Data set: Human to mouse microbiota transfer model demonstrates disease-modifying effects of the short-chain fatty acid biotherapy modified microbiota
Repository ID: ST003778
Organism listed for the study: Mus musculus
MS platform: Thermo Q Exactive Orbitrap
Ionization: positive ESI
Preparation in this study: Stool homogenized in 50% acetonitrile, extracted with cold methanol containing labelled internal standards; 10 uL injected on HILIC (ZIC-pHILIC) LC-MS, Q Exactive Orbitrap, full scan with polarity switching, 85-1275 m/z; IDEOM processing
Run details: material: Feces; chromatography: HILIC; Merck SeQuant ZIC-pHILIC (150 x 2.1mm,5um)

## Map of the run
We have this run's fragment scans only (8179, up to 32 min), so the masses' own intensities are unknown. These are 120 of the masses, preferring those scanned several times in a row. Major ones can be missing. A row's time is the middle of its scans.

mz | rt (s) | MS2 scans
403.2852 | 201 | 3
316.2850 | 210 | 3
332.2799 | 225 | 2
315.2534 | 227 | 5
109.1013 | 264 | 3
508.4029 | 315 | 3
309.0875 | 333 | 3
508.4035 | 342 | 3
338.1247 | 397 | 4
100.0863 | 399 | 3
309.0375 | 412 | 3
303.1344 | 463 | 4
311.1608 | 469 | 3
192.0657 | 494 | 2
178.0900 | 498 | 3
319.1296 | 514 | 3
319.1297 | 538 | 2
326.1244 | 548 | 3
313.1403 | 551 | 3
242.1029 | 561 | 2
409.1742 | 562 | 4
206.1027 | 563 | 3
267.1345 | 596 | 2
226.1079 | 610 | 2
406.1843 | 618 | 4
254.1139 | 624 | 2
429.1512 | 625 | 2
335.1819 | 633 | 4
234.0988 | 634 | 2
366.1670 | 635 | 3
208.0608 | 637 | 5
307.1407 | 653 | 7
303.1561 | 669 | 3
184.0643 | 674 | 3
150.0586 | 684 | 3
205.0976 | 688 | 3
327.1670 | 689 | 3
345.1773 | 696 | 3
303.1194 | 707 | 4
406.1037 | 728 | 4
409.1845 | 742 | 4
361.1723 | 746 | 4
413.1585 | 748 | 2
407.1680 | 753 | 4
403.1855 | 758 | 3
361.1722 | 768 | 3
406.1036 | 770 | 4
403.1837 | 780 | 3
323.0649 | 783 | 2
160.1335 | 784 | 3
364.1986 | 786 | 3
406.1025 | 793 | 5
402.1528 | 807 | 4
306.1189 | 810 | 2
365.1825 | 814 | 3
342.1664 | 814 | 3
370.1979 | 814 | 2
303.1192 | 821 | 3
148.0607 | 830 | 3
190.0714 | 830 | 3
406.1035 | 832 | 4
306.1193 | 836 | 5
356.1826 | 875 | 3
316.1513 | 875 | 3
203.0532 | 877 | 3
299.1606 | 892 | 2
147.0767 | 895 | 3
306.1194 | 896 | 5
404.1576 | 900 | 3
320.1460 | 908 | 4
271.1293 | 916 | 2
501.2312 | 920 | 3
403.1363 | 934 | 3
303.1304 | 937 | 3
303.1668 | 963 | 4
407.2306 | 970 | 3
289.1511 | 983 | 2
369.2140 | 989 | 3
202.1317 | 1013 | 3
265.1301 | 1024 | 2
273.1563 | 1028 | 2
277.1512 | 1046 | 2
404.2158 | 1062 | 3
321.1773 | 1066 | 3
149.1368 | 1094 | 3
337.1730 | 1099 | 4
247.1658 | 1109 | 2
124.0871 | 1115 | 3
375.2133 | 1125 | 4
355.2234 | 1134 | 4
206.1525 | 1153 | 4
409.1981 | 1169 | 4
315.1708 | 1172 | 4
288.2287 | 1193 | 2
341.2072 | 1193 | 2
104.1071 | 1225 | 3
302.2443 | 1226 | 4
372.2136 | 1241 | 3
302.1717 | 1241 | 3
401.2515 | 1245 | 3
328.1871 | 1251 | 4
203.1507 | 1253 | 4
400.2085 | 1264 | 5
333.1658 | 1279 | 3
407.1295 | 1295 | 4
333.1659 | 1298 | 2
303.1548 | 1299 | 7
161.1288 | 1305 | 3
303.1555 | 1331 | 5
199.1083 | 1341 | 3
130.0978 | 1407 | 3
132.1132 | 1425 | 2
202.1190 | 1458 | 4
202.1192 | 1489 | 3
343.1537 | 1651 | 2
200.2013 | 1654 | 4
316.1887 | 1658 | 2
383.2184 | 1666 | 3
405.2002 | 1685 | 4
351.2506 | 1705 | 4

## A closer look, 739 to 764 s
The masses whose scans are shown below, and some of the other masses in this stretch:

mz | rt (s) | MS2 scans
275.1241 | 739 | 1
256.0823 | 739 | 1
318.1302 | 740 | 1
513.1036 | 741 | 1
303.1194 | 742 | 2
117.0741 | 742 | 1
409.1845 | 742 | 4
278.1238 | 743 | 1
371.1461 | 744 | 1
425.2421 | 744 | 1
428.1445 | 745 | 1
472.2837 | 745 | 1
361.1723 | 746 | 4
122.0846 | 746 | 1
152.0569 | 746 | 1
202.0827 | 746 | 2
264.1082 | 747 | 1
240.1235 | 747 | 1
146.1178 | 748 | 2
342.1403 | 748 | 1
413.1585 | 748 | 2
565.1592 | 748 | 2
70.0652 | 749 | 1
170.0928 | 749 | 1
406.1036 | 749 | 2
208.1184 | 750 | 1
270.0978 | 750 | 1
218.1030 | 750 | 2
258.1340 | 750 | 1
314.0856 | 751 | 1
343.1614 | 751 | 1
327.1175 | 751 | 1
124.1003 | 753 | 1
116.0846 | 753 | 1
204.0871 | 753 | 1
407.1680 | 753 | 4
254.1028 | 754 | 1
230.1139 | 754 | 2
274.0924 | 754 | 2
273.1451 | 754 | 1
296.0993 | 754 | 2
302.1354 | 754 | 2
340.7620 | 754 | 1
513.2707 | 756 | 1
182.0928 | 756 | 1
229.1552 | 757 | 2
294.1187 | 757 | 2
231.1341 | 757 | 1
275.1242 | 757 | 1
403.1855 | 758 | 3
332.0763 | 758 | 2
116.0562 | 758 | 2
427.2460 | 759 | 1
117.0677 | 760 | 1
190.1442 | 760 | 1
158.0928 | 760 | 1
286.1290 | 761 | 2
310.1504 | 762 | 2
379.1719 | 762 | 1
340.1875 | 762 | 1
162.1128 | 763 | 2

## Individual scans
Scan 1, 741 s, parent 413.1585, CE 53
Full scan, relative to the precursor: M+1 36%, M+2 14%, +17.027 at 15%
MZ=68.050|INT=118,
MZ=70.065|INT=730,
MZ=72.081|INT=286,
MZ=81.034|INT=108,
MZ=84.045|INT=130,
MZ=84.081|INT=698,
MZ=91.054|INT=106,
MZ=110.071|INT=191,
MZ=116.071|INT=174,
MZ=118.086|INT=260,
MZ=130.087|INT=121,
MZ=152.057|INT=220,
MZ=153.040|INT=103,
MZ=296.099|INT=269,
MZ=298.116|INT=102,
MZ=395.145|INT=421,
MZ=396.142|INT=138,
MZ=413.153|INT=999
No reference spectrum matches. Formula: undetermined. By mass alone: 130.087 C6H12NO2+, 118.086 C5H12NO2+, 116.071 C5H10NO2+, 110.071 C5H8N3+, 91.054 C7H7+, 84.081 C5H10N+, 84.045 C4H6NO+, 81.034 C5H5O+, 72.081 C4H10N+, 70.065 C4H8N+, 68.050 C4H6N+.

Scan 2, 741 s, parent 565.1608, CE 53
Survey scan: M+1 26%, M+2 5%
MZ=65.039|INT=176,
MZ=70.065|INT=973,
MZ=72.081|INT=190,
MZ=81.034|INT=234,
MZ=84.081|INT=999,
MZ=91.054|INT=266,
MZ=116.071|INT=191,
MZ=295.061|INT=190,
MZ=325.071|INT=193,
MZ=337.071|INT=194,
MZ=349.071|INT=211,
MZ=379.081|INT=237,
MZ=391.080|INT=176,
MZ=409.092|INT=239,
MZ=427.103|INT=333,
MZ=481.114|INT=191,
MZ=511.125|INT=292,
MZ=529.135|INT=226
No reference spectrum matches. Formula: undetermined. By mass alone: 116.071 C5H10NO2+, 91.054 C7H7+, 84.081 C5H10N+, 81.034 C5H5O+, 72.081 C4H10N+, 70.065 C4H8N+, 65.039 C5H5+.

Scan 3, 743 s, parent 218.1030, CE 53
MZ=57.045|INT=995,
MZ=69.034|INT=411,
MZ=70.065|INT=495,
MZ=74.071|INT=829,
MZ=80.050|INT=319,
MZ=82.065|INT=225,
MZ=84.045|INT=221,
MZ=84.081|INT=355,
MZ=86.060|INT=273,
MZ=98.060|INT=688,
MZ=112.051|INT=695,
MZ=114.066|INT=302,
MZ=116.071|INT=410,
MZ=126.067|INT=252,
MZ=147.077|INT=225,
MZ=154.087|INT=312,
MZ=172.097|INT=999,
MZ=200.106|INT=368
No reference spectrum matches. Formula: undetermined. Neutral losses: CH2O2 to 172.097, CH2O2 + H2O to 154.087. By mass alone: 172.097 C8H14NO3+, 154.087 C8H12NO2+, 147.077 C5H11N2O3+, 126.067 C5H8N3O+, 116.071 C5H10NO2+, 114.066 C4H8N3O+, 112.051 C4H6N3O+, 98.060 C5H8NO+, 86.060 C4H8NO+, 84.081 C5H10N+, 84.045 C4H6NO+, 82.065 C5H8N+, 80.050 C5H6N+, 74.071 C2H8N3+, 70.065 C4H8N+, 69.034 C4H5O+, 57.045 C2H5N2+. The spectrum may be mixed.

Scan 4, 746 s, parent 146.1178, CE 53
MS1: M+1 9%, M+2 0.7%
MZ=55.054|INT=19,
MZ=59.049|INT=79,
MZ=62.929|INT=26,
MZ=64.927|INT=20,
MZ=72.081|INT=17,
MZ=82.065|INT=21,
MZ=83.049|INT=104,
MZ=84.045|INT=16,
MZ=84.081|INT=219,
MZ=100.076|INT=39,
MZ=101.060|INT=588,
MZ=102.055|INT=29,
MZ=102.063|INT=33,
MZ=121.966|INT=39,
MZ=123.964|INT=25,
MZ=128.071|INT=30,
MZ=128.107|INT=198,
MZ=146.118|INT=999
Ion formula C7H16NO2+; adduct and structure open.
Annotated peaks:
  146.118 = C7H16NO2+ precursor
  128.107 = C7H14NO+ loss of H2O
  102.055 = C4H8NO2+ loss of C3H8
  101.060 = C5H9O2+ loss of C2H7N
  100.076 = C5H10NO+ loss of C2H6O
  84.081 = C5H10N+ loss of C2H6O2
  83.049 = C5H7O+
  59.049 = C3H7O+ loss of C4H9NO

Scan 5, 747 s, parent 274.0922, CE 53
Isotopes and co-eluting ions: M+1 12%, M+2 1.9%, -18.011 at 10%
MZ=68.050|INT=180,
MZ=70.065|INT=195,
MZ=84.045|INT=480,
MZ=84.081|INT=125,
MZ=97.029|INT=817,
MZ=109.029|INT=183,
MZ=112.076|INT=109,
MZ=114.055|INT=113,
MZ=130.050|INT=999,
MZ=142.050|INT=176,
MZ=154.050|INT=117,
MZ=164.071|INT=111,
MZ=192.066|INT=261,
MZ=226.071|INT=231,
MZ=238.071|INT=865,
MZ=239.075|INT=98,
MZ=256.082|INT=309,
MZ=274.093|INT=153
Ion formula C11H16NO7+; adduct and structure open. Class: Carboxylic acids and derivatives.
Annotated peaks:
  274.093 = C11H16NO7+ precursor
  256.082 = C11H14NO6+ loss of H2O
  238.071 = C11H12NO5+ loss of 2 H2O
  226.071 = C10H12NO5+ loss of CH4O2
  192.066 = C10H10NO3+
  164.071 = C9H10NO2+
  154.050 = C7H8NO3+
  142.050 = C6H8NO3+
  130.050 = C5H8NO3+
  114.055 = C5H8NO2+
  112.076 = C6H10NO+
  109.029 = C6H5O2+
  97.029 = C5H5O2+
  84.081 = C5H10N+
  84.045 = C4H6NO+
  70.065 = C4H8N+
  68.050 = C4H6N+

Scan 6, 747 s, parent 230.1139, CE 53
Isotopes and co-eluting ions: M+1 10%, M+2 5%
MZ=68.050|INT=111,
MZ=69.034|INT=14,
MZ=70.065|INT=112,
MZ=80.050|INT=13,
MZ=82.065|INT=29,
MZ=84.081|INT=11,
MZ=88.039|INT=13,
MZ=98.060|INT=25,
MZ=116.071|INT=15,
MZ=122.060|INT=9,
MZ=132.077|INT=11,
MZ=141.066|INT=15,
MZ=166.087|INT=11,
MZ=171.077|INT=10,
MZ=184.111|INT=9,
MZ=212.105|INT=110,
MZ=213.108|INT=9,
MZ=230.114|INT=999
Ion formula C9H16N3O4+; adduct and structure open.
Annotated peaks:
  230.114 = C9H16N3O4+ precursor
  171.077 = C7H11N2O3+ loss of C2H5NO
  141.066 = C6H9N2O2+ loss of C3H7NO2
  132.077 = C4H10N3O2+ loss of C5H6O2
  122.060 = C7H8NO+
  116.071 = C5H10NO2+
  98.060 = C5H8NO+
  88.039 = C3H6NO2+
  84.081 = C5H10N+
  82.065 = C5H8N+
  80.050 = C5H6N+
  70.065 = C4H8N+
  69.034 = C4H5O+
  68.050 = C4H6N+

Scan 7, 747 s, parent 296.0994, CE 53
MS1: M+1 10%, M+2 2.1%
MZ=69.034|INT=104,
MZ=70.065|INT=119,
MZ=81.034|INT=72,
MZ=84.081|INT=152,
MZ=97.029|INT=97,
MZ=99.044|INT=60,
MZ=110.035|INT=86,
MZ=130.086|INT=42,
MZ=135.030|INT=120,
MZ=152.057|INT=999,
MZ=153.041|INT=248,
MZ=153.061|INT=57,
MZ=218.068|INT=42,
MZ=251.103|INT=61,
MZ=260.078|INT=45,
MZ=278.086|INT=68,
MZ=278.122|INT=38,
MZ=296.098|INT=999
Ion formula C11H14N5O5+; adduct and structure open.
Annotated peaks:
  296.098 = C11H14N5O5+ precursor
  260.078 = C11H10N5O3+ loss of 2 H2O
  218.068 = C9H8N5O2+ loss of C2H6O3
  153.041 = C5H5N4O2+
  152.057 = C5H6N5O+
  135.030 = C5H3N4O+
  110.035 = C4H4N3O+
  99.044 = C5H7O2+
  97.029 = C5H5O2+
  84.081 = C5H10N+
  81.034 = C5H5O+
  70.065 = C4H8N+
  69.034 = C4H5O+

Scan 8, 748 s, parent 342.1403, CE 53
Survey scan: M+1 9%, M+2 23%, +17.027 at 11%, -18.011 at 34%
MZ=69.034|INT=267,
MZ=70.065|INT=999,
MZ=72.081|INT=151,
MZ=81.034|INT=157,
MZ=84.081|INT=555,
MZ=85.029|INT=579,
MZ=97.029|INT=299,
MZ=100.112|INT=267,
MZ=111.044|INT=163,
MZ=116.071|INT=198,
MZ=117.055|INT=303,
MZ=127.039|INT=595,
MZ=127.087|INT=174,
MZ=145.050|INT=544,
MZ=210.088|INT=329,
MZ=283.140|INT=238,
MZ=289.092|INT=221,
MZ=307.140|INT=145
Ion formula C12H24NO10+; adduct and structure open.
Annotated peaks:
  289.092 = C12H17O8+ loss of 2 H2O + NH3
  283.140 = C11H23O8+ loss of CHNO2
  210.088 = C11H14O4+•
  145.050 = C6H9O4+
  127.039 = C6H7O3+
  117.055 = C5H9O3+
  111.044 = C6H7O2+
  97.029 = C5H5O2+
  85.029 = C4H5O2+
  81.034 = C5H5O+
  69.034 = C4H5O+

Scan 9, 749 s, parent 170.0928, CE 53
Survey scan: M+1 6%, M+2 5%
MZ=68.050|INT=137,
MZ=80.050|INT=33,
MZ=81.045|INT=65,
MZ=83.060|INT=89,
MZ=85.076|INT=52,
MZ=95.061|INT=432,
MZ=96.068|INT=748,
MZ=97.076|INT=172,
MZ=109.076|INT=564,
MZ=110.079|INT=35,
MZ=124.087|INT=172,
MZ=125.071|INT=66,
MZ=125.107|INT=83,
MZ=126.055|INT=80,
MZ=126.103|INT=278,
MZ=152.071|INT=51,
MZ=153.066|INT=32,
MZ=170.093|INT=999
[M+H]+ of C7H11N3O2; best candidate, uncertain: 3-methylhistidine, Cn1cncc1CC(N)C(=O)O. Class: Carboxylic acids and derivatives.
Annotated peaks:
  170.093 = C7H12N3O2+ precursor
  153.066 = C7H9N2O2+ loss of NH3
  126.103 = C6H12N3+ loss of CO2
  126.055 = C6H8NO2+ loss of CH4N2
  125.071 = C6H9N2O+ loss of CH3NO
  124.087 = C6H10N3+ loss of CH2O2
  109.076 = C6H9N2+ loss of CH3NO2
  97.076 = C5H9N2+ loss of C2H3NO2
  95.061 = C5H7N2+ loss of C2H5NO2
  85.076 = C4H9N2+ loss of C3H3NO2
  83.060 = C4H7N2+ loss of C3H5NO2
  81.045 = C4H5N2+ loss of C3H7NO2
  80.050 = C5H6N+ loss of C2H6N2O2
  68.050 = C4H6N+
Possible structures for C7H11N3O2 [M+H]+ (probability):
  3-methylhistidine, Cn1cncc1CC(N)C(=O)O: 56%
  1-Methyl-L-histidine, Cn1cnc(CC(N)C(=O)O)c1: 19%
  something else: 25%

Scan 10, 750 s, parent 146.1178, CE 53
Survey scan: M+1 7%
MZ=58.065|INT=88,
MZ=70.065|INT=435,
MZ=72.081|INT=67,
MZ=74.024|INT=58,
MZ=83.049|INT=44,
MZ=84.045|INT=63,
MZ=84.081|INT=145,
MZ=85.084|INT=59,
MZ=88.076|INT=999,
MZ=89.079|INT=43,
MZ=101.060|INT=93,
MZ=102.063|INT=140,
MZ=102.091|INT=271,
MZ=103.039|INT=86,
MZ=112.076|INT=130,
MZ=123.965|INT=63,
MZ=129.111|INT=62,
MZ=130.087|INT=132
Ion formula C7H16NO2+; adduct and structure open.
Annotated peaks:
  130.087 = C6H12NO2+ loss of CH4
  112.076 = C6H10NO+
  102.091 = C5H12NO+ loss of C2H4O
  101.060 = C5H9O2+ loss of C2H7N
  88.076 = C4H10NO+ loss of C3H6O
  84.081 = C5H10N+ loss of C2H6O2
  84.045 = C4H6NO+
  83.049 = C5H7O+
  74.024 = C2H4NO2+ loss of C5H12
  72.081 = C4H10N+ loss of C3H6O2
  70.065 = C4H8N+ loss of C3H8O2
  58.065 = C3H8N+ loss of C4H8O2

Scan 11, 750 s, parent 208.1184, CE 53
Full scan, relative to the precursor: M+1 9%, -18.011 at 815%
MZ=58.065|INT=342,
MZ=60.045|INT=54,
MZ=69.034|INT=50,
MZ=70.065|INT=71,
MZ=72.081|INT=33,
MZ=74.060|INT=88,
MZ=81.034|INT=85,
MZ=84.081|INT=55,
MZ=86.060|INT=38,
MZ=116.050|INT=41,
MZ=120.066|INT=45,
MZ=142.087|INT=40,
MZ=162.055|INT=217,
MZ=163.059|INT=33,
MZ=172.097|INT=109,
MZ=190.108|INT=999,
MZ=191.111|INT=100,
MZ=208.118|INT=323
Likely formula C8H17NO5 ([M+H]+, ion C8H18NO5+).
Annotated peaks:
  208.118 = C8H18NO5+ precursor
  190.108 = C8H16NO4+ loss of H2O
  172.097 = C8H14NO3+ loss of 2 H2O
  120.066 = C4H10NO3+ loss of C4H8O2
  84.081 = C5H10N+
  81.034 = C5H5O+
  74.060 = C3H8NO+
  70.065 = C4H8N+
  69.034 = C4H5O+
  60.045 = C2H6NO+
  58.065 = C3H8N+

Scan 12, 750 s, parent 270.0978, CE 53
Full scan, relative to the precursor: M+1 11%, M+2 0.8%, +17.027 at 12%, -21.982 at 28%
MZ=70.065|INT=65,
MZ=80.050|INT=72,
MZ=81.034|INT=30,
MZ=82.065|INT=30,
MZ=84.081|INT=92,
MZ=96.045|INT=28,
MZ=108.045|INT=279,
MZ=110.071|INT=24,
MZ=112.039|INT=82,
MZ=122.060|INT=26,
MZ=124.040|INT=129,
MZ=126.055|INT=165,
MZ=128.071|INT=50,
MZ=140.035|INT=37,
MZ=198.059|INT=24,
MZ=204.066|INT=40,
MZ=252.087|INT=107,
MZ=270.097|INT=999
Ion formula C12H16NO6+; adduct and structure open.
Annotated peaks:
  270.097 = C12H16NO6+ precursor
  252.087 = C12H14NO5+ loss of H2O
  204.066 = C11H10NO3+
  140.035 = C6H6NO3+
  128.071 = C6H10NO2+
  126.055 = C6H8NO2+
  124.040 = C6H6NO2+
  122.060 = C7H8NO+
  112.039 = C5H6NO2+
  108.045 = C6H6NO+
  96.045 = C5H6NO+
  84.081 = C5H10N+
  82.065 = C5H8N+
  81.034 = C5H5O+
  80.050 = C5H6N+
  70.065 = C4H8N+

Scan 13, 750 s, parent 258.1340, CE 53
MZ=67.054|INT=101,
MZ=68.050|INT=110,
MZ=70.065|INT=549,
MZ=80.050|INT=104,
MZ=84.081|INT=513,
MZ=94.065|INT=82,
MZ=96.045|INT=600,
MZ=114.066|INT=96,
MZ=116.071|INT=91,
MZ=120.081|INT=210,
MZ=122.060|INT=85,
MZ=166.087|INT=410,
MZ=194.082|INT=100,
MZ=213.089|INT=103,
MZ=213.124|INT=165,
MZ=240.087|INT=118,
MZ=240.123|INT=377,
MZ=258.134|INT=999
Ion formula probably C12H20NO5+. The spectrum may be mixed.
Annotated peaks:
  258.134 = C12H20NO5+ precursor
  240.123 = C12H18NO4+ loss of H2O
  194.082 = C10H12NO3+
  166.087 = C9H12NO2+ loss of C3H8O3
  122.060 = C7H8NO+
  120.081 = C8H10N+
  116.071 = C5H10NO2+
  96.045 = C5H6NO+
  94.065 = C6H8N+
  84.081 = C5H10N+
  80.050 = C5H6N+
  70.065 = C4H8N+
  68.050 = C4H6N+
  67.054 = C5H7+
Possible structures for C12H19NO5 [M+H]+ (probability):
  COC(=O)CCC(C=O)C1CCCN1C(=O)OC: 10%
  CCC(=O)NC1C=CC(CC(=O)OC)OC1CO: 5%
  something else: 85%

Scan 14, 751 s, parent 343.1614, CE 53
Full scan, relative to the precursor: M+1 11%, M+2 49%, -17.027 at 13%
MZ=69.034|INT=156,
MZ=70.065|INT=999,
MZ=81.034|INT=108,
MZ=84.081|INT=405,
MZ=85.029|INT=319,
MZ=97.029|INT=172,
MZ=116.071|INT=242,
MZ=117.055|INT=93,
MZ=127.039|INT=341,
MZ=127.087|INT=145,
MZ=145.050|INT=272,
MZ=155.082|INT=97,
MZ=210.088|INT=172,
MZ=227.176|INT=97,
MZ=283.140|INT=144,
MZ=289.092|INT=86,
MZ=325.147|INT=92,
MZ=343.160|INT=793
Ion formula probably C14H23N4O6+. This ion alone may not settle the call.
Annotated peaks:
  343.160 = C14H23N4O6+ precursor
  283.140 = C12H19N4O4+ loss of C2H4O2
  227.176 = C12H23N2O2+
  210.088 = C9H12N3O3+
  155.082 = C7H11N2O2+
  145.050 = C6H9O4+
  127.087 = C6H11N2O+
  127.039 = C6H7O3+
  117.055 = C5H9O3+
  116.071 = C5H10NO2+
  97.029 = C5H5O2+
  85.029 = C4H5O2+
  84.081 = C5H10N+
  81.034 = C5H5O+
  70.065 = C4H8N+
  69.034 = C4H5O+

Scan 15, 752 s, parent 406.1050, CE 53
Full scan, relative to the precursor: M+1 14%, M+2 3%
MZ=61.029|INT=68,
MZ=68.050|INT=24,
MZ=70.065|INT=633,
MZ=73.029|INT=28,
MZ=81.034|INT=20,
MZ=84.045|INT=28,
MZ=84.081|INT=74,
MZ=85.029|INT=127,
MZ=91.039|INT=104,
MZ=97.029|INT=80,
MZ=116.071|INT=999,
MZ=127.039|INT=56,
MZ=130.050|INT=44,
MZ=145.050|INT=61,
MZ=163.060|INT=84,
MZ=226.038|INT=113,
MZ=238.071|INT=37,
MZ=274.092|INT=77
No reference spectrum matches. Candidate ion formulas, none certain: C16H19F3N3O4S+, score 0.79; C16H21N3NaO6S+, score 0.21. Top candidate: [M+H]+ of C16H18F3N3O4S. Assuming C16H19F3N3O4S+: peaks explained: 145.050 C6H9O4+, 130.050 C5H8NO3+, 116.071 C5H10NO2+, 97.029 C5H5O2+, 91.039 C3H7O3+, 85.029 C4H5O2+, 84.081 C5H10N+, 70.065 C4H8N+, 61.029 C2H5O2+.

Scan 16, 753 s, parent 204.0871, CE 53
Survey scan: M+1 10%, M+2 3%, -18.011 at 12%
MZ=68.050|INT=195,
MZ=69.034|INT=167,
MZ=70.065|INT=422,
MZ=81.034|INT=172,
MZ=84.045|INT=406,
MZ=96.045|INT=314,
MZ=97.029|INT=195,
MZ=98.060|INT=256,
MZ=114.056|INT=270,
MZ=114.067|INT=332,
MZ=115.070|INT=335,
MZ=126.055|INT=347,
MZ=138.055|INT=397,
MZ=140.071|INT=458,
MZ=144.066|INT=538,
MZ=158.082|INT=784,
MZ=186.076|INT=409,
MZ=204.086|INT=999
Ion formula C8H14NO5+; adduct and structure open.
Annotated peaks:
  204.086 = C8H14NO5+ precursor
  186.076 = C8H12NO4+ loss of H2O
  158.082 = C7H12NO3+ loss of CH2O2
  144.066 = C6H10NO3+ loss of C2H4O2
  140.071 = C7H10NO2+ loss of CH2O2 + H2O
  138.055 = C7H8NO2+
  126.055 = C6H8NO2+ loss of C2H6O3
  114.056 = C5H8NO2+ loss of C3H6O3
  98.060 = C5H8NO+
  97.029 = C5H5O2+
  96.045 = C5H6NO+
  84.045 = C4H6NO+
  81.034 = C5H5O+
  70.065 = C4H8N+
  69.034 = C4H5O+
  68.050 = C4H6N+

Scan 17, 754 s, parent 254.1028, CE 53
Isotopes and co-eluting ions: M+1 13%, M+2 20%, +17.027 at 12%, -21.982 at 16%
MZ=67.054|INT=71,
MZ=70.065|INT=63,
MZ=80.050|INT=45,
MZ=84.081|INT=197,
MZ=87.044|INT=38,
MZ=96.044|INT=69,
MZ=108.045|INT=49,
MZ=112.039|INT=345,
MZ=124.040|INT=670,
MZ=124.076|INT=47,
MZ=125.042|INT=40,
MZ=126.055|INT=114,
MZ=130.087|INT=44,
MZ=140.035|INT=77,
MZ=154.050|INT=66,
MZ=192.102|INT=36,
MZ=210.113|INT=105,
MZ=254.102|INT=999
Ion formula C12H16NO5+; adduct and structure open.
Annotated peaks:
  254.102 = C12H16NO5+ precursor
  210.113 = C11H16NO3+ loss of CO2
  192.102 = C11H14NO2+ loss of CH2O3
  154.050 = C7H8NO3+
  140.035 = C6H6NO3+
  130.087 = C6H12NO2+
  126.055 = C6H8NO2+
  124.076 = C7H10NO+
  124.040 = C6H6NO2+
  112.039 = C5H6NO2+
  108.045 = C6H6NO+
  96.044 = C5H6NO+
  87.044 = C4H7O2+
  84.081 = C5H10N+
  80.050 = C5H6N+
  70.065 = C4H8N+
  67.054 = C5H7+

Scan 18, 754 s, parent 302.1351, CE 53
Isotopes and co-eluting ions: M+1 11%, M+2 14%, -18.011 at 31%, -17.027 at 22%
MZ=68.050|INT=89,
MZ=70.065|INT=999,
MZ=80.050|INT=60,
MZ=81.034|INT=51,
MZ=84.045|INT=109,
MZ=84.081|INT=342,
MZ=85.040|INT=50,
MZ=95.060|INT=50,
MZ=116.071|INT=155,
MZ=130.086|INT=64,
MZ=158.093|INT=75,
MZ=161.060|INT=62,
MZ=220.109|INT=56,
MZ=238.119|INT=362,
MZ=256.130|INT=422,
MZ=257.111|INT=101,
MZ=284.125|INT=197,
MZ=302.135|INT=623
Ion C12H20N3O6+; neutral C12H19N3O6, RDBE 5; structure open.
Annotated peaks:
  302.135 = C12H20N3O6+ precursor
  284.125 = C12H18N3O5+ loss of H2O
  256.130 = C11H18N3O4+ loss of CH2O2
  238.119 = C11H16N3O3+ loss of CH2O2 + H2O
  220.109 = C11H14N3O2+
  161.060 = C10H9O2+
  158.093 = C6H12N3O2+
  130.086 = C6H12NO2+
  116.071 = C5H10NO2+
  95.060 = C5H7N2+
  85.040 = C3H5N2O+
  84.081 = C5H10N+
  84.045 = C4H6NO+
  81.034 = C5H5O+
  80.050 = C5H6N+
  70.065 = C4H8N+
  68.050 = C4H6N+

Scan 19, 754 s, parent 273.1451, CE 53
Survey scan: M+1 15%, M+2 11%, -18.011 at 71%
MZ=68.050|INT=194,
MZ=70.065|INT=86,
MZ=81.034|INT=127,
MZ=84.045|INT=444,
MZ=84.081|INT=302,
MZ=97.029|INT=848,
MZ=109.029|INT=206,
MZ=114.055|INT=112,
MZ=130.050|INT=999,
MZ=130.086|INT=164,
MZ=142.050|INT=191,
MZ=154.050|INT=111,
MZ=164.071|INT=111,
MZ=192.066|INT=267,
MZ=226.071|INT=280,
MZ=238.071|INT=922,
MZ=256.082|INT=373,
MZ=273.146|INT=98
Ion formula probably C12H21N2O5+. This spectrum alone may not be enough to confirm it.
Annotated peaks:
  273.146 = C12H21N2O5+ precursor
  192.066 = C10H10NO3+
  164.071 = C9H10NO2+
  154.050 = C7H8NO3+
  142.050 = C6H8NO3+
  130.086 = C6H12NO2+
  130.050 = C5H8NO3+
  114.055 = C5H8NO2+
  109.029 = C6H5O2+
  97.029 = C5H5O2+
  84.081 = C5H10N+
  84.045 = C4H6NO+
  81.034 = C5H5O+
  70.065 = C4H8N+
  68.050 = C4H6N+
Possible structures for C12H20N2O5 [M+H]+ (probability):
  4-[5-(3,4-dihydroxybutyl)pyrazin-2-yl]butane-1,2,3-triol, OCC(O)CCc1cnc(CC(O)C(O)CO)cn1: 13%
  something else: 87%

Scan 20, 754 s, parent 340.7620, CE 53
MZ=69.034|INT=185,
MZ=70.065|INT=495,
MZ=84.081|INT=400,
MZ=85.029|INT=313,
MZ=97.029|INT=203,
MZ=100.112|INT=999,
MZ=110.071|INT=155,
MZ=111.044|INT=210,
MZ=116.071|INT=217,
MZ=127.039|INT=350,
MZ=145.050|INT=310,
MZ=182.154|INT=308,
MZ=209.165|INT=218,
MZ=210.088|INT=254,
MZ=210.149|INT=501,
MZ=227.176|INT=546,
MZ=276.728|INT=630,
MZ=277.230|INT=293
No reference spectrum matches. Formula: undetermined. By mass alone: 127.039 C6H7O3+, 116.071 C5H10NO2+, 111.044 C6H7O2+, 110.071 C5H8N3+, 100.112 C6H14N+, 97.029 C5H5O2+, 85.029 C4H5O2+, 84.081 C5H10N+, 70.065 C4H8N+, 69.034 C4H5O+. The spectrum may be mixed.

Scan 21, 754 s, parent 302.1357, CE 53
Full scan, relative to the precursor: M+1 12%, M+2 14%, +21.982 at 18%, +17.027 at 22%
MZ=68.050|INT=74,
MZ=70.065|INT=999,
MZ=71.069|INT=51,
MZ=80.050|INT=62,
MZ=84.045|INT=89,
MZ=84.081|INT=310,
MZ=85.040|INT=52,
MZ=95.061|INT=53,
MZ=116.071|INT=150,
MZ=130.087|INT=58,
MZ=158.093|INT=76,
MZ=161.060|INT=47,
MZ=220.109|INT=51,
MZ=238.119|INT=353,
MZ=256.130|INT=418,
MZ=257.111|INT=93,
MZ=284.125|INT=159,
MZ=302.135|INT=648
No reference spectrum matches. Candidate ion formulas, none certain: C12H20N3O6+, score 0.87. Top candidate: [M+H]+ of C12H19N3O6. Assuming C12H20N3O6+: fragments: 284.125 C12H18N3O5+, 256.130 C11H18N3O4+, 238.119 C11H16N3O3+, 220.109 C11H14N3O2+, 161.060 C10H9O2+, 158.093 C6H12N3O2+, 130.087 C6H12NO2+, 116.071 C5H10NO2+, 95.061 C5H7N2+, 85.040 C3H5N2O+, 84.081 C5H10N+, 84.045 C4H6NO+, 80.050 C5H6N+, 70.065 C4H8N+, 68.050 C4H6N+. Neutral losses: H2O to 284.125, CH2O2 to 256.130, CH2O2 + H2O to 238.119.

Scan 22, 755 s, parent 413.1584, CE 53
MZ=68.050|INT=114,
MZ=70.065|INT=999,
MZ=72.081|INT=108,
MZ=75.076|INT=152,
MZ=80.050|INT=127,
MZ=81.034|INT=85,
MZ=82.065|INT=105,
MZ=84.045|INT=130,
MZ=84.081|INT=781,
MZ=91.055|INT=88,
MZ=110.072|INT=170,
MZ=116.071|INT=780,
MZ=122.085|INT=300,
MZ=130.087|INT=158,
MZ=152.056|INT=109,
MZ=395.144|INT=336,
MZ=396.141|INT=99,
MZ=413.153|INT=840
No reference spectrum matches. Formula: undetermined. By mass alone: 130.087 C6H12NO2+, 116.071 C5H10NO2+, 110.072 C5H8N3+, 91.055 C7H7+, 84.081 C5H10N+, 84.045 C4H6NO+, 82.065 C5H8N+, 81.034 C5H5O+, 80.050 C5H6N+, 72.081 C4H10N+, 70.065 C4H8N+, 68.050 C4H6N+. The spectrum may be mixed.

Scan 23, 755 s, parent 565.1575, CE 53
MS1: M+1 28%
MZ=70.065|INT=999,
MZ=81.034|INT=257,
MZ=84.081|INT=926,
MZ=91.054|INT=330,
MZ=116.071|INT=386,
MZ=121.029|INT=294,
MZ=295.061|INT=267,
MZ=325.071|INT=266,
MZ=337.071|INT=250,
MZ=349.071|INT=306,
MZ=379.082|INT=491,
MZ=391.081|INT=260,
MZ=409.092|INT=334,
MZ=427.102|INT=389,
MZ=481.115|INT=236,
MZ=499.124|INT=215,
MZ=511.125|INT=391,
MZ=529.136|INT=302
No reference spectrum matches. Candidate ion formulas, none certain: C27H25N4O10+, score 0.53. Top candidate: [M+H]+ of C27H24N4O10. Assuming C27H25N4O10+: assigned product ions: 529.136 C27H21N4O8+, 511.125 C27H19N4O7+, 499.124 C26H19N4O7+, 427.102 C22H19O9+, 409.092 C22H17O8+, 391.081 C22H15O7+, 379.082 C21H15O7+, 349.071 C20H13O6+, 337.071 C19H13O6+, 295.061 C17H11O5+, 121.029 C7H5O2+, 116.071 C5H10NO2+, 91.054 C7H7+, 84.081 C5H10N+, 81.034 C5H5O+, 70.065 C4H8N+. Neutral losses: 2 H2O to 529.136, 3 H2O to 511.125.

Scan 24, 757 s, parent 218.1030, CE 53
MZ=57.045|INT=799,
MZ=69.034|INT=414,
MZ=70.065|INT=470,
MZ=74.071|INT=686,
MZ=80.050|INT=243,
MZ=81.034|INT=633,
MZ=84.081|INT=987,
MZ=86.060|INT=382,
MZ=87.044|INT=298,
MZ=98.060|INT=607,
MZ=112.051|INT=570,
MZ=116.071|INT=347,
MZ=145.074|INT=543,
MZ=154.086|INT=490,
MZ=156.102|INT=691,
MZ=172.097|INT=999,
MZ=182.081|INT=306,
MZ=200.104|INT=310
Likely formula C9H15NO5 ([M+H]+, ion C9H16NO5+). The spectrum may be mixed.
Annotated peaks:
  182.081 = C9H12NO3+ loss of 2 H2O
  172.097 = C8H14NO3+ loss of CH2O2
  156.102 = C8H14NO2+ loss of CH2O3
  154.086 = C8H12NO2+ loss of CH2O2 + H2O
  116.071 = C5H10NO2+
  98.060 = C5H8NO+
  87.044 = C4H7O2+
  86.060 = C4H8NO+
  84.081 = C5H10N+
  81.034 = C5H5O+
  80.050 = C5H6N+
  70.065 = C4H8N+
  69.034 = C4H5O+

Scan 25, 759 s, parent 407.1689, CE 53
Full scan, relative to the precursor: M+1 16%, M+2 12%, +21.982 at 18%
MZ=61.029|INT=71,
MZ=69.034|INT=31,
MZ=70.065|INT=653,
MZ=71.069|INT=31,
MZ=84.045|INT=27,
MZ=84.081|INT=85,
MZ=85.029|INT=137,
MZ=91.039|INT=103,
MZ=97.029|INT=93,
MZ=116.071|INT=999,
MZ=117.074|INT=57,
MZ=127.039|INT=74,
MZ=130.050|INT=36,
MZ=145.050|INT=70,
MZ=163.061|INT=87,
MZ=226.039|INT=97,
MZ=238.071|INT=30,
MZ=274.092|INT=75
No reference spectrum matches. Formula: undetermined. By mass alone: 163.061 C6H11O5+, 145.050 C6H9O4+, 127.039 C6H7O3+, 116.071 C5H10NO2+, 97.029 C5H5O2+, 91.039 C3H7O3+, 85.029 C4H5O2+, 84.081 C5H10N+, 70.065 C4H8N+, 61.029 C2H5O2+.

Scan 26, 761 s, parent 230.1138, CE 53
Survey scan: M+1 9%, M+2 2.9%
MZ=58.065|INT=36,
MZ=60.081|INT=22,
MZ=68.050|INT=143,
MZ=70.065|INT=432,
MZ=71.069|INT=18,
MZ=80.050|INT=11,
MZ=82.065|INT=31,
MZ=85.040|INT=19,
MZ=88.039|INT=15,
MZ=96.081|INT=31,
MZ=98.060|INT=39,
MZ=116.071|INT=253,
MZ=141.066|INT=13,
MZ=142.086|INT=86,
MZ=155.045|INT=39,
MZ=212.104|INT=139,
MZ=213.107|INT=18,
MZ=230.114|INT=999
Likely formula C9H15N3O4 ([M+H]+, ion C9H16N3O4+).
Annotated peaks:
  230.114 = C9H16N3O4+ precursor
  212.104 = C9H14N3O3+ loss of H2O
  155.045 = C6H7N2O3+ loss of C3H9NO
  142.086 = C7H12NO2+ loss of C2H4N2O2
  116.071 = C5H10NO2+
  98.060 = C5H8NO+
  96.081 = C6H10N+
  85.040 = C3H5N2O+
  82.065 = C5H8N+
  70.065 = C4H8N+
  68.050 = C4H6N+
  60.081 = C3H10N+
  58.065 = C3H8N+

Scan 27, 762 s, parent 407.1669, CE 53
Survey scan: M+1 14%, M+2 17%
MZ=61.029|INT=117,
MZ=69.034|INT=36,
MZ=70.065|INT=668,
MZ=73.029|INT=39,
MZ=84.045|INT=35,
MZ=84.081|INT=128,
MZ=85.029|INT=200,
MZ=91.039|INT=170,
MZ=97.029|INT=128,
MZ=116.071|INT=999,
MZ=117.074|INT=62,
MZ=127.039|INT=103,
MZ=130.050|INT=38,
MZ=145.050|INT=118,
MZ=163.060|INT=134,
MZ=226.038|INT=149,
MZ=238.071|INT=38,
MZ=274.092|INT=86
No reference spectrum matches. Candidate ion formulas, none certain: C16H27N2O10+, score 0.79. Top candidate: [M+H]+ of C16H26N2O10. Assuming C16H27N2O10+: fragments: 274.092 C11H16NO7+, 163.060 C6H11O5+, 145.050 C6H9O4+, 127.039 C6H7O3+, 116.071 C5H10NO2+, 97.029 C5H5O2+, 91.039 C3H7O3+, 85.029 C4H5O2+, 84.081 C5H10N+, 70.065 C4H8N+, 61.029 C2H5O2+.

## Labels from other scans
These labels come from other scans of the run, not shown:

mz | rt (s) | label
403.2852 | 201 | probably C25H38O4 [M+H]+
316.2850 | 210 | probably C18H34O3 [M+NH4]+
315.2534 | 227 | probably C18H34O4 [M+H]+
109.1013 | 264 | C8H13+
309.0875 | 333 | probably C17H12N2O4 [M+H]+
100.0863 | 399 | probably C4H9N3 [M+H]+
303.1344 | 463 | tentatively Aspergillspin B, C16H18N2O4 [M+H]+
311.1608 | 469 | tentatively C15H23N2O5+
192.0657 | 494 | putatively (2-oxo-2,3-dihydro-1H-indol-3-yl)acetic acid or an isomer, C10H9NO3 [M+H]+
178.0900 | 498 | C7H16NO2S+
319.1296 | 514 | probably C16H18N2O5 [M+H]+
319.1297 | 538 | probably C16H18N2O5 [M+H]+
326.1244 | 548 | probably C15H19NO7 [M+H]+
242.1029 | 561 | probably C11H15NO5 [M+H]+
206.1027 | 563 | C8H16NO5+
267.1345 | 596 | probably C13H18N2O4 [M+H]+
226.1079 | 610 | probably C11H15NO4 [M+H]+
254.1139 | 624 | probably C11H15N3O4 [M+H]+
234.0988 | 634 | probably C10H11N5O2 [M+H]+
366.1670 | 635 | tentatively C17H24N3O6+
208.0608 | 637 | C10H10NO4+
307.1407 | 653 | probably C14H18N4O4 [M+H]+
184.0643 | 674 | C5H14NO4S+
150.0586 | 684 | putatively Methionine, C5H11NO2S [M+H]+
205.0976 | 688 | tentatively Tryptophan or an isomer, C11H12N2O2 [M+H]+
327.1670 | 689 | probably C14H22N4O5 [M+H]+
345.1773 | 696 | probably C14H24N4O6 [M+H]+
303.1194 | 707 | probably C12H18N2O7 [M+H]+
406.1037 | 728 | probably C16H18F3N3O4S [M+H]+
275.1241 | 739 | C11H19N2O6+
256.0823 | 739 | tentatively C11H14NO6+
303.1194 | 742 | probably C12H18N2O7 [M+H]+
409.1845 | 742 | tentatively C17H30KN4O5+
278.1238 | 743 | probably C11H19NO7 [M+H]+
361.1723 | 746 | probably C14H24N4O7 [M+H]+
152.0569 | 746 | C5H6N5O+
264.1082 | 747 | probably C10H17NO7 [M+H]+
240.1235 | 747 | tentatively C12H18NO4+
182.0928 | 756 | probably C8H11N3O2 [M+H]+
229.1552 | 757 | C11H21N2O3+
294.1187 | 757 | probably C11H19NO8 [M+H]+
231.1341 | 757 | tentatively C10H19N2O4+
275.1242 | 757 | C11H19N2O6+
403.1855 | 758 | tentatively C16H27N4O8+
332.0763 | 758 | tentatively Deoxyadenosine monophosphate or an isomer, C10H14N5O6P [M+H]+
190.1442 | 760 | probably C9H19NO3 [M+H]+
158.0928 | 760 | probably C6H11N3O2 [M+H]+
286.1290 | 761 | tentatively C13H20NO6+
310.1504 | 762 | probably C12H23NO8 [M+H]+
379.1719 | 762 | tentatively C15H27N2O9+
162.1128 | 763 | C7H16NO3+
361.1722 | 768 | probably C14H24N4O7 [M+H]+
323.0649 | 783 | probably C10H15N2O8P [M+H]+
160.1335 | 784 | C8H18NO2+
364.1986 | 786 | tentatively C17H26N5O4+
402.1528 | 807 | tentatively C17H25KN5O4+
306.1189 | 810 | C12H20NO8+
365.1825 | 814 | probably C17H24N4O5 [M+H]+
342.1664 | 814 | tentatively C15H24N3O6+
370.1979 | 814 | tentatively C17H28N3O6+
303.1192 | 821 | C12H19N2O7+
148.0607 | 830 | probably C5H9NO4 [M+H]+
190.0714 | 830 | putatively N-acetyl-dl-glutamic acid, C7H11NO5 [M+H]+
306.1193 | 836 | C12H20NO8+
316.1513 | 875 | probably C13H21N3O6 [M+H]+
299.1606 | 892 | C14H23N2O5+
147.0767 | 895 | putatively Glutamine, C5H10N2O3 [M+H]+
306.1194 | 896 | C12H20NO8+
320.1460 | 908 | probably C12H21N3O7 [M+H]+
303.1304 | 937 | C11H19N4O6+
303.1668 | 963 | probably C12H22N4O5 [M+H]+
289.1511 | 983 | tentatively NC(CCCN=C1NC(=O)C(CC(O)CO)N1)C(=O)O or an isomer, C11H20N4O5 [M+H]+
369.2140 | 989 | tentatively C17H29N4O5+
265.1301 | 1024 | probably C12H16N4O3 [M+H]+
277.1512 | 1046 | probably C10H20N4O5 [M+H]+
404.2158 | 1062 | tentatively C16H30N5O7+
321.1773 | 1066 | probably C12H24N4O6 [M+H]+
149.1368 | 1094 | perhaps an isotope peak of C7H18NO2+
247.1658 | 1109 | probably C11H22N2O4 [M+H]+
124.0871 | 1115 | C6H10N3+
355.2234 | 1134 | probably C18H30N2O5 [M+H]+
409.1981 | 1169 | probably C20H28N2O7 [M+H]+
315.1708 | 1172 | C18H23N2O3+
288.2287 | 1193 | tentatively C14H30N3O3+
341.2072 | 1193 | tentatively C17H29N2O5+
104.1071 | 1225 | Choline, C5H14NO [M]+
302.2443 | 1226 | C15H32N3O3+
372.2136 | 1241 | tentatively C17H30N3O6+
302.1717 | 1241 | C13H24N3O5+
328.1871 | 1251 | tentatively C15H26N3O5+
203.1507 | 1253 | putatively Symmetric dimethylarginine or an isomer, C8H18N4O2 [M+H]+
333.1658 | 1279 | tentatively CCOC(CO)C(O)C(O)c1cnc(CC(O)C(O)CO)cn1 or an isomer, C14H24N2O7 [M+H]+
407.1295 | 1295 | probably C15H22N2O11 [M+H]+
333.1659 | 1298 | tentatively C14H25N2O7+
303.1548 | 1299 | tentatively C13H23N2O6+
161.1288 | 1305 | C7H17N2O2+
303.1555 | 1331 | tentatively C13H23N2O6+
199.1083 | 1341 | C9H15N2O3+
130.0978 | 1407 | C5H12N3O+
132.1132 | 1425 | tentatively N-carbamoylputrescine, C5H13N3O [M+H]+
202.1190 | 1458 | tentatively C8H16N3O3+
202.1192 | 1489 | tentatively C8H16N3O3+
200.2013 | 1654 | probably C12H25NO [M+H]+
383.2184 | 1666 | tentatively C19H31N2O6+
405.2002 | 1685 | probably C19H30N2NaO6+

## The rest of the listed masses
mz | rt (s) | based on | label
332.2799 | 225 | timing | probably [M+NH4]+ of the molecule that gives 315.2534 (C18H34O4)
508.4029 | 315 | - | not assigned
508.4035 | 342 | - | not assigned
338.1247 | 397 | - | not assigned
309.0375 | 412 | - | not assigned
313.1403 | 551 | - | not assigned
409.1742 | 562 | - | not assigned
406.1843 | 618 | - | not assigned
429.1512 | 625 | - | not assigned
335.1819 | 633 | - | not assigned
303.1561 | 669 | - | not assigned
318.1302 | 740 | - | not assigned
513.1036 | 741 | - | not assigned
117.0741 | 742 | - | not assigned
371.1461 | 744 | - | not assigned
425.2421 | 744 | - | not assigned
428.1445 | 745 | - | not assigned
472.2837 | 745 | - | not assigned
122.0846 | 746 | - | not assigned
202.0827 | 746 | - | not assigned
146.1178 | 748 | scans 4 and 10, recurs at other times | C7H16NO2+ (perhaps background, or a peak's tail)
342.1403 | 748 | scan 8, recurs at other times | C12H24NO10+ (perhaps background, or a peak's tail)
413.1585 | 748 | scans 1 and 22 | not assigned
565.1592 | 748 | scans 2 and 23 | not assigned
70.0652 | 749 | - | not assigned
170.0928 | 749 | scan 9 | tentatively 3-methylhistidine, C7H11N3O2 [M+H]+
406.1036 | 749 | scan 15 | not assigned
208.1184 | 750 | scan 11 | probably C8H17NO5 [M+H]+
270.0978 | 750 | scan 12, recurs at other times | C12H16NO6+ (perhaps background, or a peak's tail)
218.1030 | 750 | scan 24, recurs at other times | probably C9H15NO5 [M+H]+ (the spectrum may be mixed) (perhaps background, or a peak's tail)
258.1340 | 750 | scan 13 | tentatively C12H20NO5+ (the spectrum may be mixed)
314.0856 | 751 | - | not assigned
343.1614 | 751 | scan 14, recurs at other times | tentatively C14H23N4O6+ (perhaps background, or a peak's tail)
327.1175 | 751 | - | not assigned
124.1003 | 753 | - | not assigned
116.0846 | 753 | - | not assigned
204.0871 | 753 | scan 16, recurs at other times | C8H14NO5+ (perhaps background, or a peak's tail)
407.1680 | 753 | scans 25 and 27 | not assigned
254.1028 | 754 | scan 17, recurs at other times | C12H16NO5+ (perhaps background, or a peak's tail)
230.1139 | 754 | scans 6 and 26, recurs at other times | probably C9H15N3O4 [M+H]+ (perhaps background, or a peak's tail)
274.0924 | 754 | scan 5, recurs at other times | C11H16NO7+ (perhaps background, or a peak's tail)
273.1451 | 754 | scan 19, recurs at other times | tentatively C12H21N2O5+ (perhaps background, or a peak's tail)
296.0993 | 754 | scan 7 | C11H14N5O5+
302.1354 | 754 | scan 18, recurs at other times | C12H20N3O6+ (perhaps background, or a peak's tail)
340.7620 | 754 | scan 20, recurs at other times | not assigned (perhaps background, or a peak's tail)
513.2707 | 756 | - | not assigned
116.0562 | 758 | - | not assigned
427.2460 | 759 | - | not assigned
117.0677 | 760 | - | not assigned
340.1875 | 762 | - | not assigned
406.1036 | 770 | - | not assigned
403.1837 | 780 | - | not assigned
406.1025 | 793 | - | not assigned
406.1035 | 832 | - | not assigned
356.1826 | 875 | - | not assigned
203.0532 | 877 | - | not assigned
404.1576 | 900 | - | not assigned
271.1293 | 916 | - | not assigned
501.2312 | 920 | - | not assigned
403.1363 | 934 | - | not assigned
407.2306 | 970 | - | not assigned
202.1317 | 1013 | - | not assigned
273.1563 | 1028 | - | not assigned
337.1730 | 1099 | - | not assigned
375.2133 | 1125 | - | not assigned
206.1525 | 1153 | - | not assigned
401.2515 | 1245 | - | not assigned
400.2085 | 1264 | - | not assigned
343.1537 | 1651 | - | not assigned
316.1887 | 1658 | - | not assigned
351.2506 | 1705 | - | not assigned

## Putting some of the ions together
- At 227 s, 2 masses probably come from one molecule, C18H34O4: 315.2534 [M+H]+ and 332.2799 [M+NH4]+.